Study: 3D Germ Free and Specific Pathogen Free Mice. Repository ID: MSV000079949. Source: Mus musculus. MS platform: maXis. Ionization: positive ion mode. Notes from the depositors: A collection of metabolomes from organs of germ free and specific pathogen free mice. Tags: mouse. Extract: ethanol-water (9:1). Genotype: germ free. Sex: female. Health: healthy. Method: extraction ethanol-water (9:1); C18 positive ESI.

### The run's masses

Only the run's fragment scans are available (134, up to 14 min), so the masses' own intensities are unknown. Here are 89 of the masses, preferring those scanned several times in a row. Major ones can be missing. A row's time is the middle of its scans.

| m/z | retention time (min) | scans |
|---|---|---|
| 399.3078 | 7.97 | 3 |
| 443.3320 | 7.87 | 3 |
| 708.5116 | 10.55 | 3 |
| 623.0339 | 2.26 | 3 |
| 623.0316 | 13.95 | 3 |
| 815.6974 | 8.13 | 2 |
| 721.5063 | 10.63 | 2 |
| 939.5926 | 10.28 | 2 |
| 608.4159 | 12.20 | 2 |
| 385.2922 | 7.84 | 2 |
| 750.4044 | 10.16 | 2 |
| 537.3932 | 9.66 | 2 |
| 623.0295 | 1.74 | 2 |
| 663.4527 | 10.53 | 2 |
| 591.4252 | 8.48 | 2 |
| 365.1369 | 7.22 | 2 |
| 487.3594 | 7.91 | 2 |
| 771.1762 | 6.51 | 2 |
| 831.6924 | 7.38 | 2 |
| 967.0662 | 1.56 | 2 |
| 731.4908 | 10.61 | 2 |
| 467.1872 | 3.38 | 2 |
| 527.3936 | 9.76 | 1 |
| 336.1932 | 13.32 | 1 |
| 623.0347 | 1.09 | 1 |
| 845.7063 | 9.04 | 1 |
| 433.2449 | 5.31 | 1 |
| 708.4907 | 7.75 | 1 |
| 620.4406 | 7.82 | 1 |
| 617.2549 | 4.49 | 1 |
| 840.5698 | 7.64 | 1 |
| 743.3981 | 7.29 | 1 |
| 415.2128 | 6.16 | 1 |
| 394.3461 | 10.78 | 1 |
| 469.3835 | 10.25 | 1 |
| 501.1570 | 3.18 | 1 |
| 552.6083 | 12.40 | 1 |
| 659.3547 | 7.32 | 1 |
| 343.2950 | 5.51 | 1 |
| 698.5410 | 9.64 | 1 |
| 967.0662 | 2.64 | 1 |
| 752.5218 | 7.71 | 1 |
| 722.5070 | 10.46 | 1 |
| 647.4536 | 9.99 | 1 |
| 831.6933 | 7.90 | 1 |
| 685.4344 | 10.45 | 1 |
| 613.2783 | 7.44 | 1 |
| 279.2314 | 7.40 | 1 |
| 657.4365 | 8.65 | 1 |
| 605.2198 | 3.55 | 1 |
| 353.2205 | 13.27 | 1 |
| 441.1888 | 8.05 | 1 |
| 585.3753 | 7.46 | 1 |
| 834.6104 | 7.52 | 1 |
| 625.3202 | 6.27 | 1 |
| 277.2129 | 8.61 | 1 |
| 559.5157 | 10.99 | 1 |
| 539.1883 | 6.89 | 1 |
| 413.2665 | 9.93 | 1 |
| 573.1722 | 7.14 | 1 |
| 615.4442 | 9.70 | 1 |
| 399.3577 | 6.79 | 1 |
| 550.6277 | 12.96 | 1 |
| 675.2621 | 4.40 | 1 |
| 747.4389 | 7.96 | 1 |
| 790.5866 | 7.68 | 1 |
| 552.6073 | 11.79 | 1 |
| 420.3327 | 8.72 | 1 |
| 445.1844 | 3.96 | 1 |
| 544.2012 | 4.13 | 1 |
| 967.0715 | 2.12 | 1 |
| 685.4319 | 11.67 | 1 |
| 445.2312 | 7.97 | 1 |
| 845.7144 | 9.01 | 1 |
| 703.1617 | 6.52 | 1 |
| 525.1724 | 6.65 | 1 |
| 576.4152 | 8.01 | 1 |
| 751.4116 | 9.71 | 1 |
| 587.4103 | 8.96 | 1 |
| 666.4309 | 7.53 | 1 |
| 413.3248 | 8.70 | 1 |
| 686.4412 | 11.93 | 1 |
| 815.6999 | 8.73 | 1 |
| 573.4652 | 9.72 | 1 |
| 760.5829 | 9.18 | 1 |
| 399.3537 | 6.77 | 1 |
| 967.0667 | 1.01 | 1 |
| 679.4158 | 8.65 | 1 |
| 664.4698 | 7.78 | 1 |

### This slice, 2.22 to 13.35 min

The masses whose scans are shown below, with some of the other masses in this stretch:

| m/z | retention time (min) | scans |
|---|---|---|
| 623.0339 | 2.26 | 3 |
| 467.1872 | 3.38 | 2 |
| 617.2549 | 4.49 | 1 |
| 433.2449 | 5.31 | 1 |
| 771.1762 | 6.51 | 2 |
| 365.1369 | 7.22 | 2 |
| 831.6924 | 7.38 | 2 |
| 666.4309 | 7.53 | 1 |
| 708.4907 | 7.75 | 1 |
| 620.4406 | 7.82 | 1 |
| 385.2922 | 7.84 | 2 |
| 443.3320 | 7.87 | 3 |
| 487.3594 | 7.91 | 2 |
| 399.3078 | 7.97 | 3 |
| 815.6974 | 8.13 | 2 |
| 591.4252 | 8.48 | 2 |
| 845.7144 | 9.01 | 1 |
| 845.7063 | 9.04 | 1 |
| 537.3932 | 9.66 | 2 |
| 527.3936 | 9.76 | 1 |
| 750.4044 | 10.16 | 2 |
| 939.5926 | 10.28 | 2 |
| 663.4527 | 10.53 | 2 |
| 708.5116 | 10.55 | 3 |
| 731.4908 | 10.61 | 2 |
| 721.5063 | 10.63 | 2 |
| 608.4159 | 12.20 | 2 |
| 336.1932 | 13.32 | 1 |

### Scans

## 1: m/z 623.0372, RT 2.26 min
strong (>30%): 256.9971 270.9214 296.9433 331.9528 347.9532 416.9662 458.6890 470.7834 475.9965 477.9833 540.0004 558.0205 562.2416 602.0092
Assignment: Likely inorganic or metal-containing ion. (p = 0.65)

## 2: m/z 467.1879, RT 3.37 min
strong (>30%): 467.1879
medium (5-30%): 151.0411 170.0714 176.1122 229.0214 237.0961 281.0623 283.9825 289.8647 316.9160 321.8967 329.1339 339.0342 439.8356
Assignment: The ion is C21H32NaO10+. Another ion of the same compound would help confirm this.

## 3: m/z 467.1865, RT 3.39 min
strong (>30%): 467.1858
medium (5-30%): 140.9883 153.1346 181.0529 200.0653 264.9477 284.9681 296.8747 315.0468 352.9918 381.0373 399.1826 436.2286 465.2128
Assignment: Tentative composition C21H32NaO10+. Another ion of the same compound would help confirm this. Some main peaks are unassigned, so the spectrum may be mixed.

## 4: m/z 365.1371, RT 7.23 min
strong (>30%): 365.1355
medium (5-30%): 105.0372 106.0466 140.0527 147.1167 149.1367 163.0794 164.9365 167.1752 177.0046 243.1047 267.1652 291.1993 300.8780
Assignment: Small ions: 147.1167 C11H15+.

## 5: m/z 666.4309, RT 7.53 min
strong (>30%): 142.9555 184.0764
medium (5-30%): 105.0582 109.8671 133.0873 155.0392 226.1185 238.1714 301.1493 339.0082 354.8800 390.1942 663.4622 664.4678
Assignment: Tentative composition C33H65NO10P+. This scan alone may not settle the call.

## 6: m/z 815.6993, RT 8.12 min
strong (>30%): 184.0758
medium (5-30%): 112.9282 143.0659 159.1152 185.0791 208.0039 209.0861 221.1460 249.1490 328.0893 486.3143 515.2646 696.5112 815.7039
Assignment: C47H96N2O6P+; most likely C47H95N2O6P as [M+H]+. No structure assigned. (p = 0.85). Class: Sphingolipids.
Assigned peaks:
- 184.0758 C12H10NO+
- 249.1490 C15H21O3+
- 815.7039 C47H96N2O6P+ precursor

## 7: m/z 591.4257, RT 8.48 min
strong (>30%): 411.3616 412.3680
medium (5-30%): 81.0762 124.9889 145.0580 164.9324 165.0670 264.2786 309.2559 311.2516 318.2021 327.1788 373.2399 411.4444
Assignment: Tentative composition C35H59O7+.

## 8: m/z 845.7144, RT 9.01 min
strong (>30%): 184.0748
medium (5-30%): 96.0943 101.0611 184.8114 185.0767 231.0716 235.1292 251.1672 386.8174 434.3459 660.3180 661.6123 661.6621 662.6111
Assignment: Tentative composition C48H98N2O7P+. This scan alone may not settle the call.

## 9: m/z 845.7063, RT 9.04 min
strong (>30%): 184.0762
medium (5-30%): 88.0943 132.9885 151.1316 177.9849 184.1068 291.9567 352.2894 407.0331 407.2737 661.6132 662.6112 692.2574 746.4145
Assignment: A weak lead: PC O-40:2, C48H94NO7P, [M+NH4]+. This scan alone may not settle the call. (p = 0.68).
Assigned peaks:
- 184.0762 C12H10NO+
- 661.6132 C43H81O4+

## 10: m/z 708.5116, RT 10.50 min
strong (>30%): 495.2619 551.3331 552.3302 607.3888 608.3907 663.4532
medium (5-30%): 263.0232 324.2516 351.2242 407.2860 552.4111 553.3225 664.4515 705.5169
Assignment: Neutral losses: C2H7N to 663.4532.

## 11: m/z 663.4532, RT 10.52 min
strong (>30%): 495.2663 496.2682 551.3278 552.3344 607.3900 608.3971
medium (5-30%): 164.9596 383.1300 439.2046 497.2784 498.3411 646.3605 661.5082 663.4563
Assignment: [M+H]+ of C42H63O4P; best candidate, uncertain: Tris(2,4-di-tert-butylphenyl)phosphate, CC(C)(C)c1ccc(OP(=O)(Oc2ccc(C(C)(C)C)cc2C(C)(C)C)Oc2ccc(C(C)(C)C)cc2C(C)(C)C)c(C(C)(C)C)c1. (p = 0.52). Class: Organic phosphoric acids and derivatives.
Possible structures for C42H63O4P [M+H]+ (probability):
- Tris(2,4-di-tert-butylphenyl)phosphate, CC(C)(C)c1ccc(OP(=O)(Oc2ccc(C(C)(C)C)cc2C(C)(C)C)Oc2ccc(C(C)(C)C)cc2C(C)(C)C)c(C(C)(C)C)c1: 0.52
- tris(2,6-ditert-butylphenyl) phosphate, CC(C)(C)c1cccc(C(C)(C)C)c1OP(=O)(Oc1c(C(C)(C)C)cccc1C(C)(C)C)Oc1c(C(C)(C)C)cccc1C(C)(C)C: 0.06
- not listed: 0.42
Assigned peaks:
- 439.2046 C26H32O4P+
- 495.2663 C30H40O4P+
- 551.3278 C34H48O4P+
- 552.3344 C34H49O4P+•
- 607.3900 C38H56O4P+ (C4H8 lost)
- 608.3971 C38H57O4P+•
- 663.4563 C42H64O4P+ precursor

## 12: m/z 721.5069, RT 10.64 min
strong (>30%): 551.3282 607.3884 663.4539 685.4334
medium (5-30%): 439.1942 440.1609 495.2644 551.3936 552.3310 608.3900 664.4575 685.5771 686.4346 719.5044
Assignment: Tentative composition C44H70N2O4P+. Another ion of the same compound would help confirm this. (p = 0.78).
Assigned peaks:
- 495.2644 C30H40O4P+
- 551.3282 C34H48O4P+
- 607.3884 C38H56O4P+
- 608.3900 C37H55NO4P+
- 663.4539 C42H64O4P+ (C2H6N2 lost)

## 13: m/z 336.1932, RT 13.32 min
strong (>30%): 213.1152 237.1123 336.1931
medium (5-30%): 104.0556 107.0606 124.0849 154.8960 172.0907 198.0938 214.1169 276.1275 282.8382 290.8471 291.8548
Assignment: Small ions: 107.0606 C6H7N2+.

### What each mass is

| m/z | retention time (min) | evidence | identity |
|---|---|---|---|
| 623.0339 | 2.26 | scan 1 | probably an inorganic or metal-containing ion |
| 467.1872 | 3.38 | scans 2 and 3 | probably C21H32NaO10+ |
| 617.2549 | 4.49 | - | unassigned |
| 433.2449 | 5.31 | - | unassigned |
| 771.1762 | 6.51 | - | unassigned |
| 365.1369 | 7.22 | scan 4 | unassigned |
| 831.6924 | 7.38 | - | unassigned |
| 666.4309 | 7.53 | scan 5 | tentatively C33H65NO10P+ |
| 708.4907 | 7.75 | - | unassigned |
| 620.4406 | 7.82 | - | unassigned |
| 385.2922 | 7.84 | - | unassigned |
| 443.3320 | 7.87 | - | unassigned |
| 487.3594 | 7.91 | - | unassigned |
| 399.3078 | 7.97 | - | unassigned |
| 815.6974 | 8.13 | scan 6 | probably C47H95N2O6P [M+H]+ |
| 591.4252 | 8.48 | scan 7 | tentatively C35H59O7+ |
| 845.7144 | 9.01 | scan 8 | tentatively C48H98N2O7P+ |
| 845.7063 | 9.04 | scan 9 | tentatively PC O-40:2, C48H94NO7P [M+NH4]+ |
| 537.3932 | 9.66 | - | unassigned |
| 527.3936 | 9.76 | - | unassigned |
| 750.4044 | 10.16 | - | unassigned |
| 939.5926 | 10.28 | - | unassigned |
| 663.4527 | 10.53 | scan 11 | tentatively Tris(2,4-di-tert-butylphenyl)phosphate, C42H63O4P [M+H]+, usually a lab contaminant |
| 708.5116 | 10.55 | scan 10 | unassigned |
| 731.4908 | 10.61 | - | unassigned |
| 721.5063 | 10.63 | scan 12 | tentatively C44H70N2O4P+ |
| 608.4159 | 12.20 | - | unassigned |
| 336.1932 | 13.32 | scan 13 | unassigned |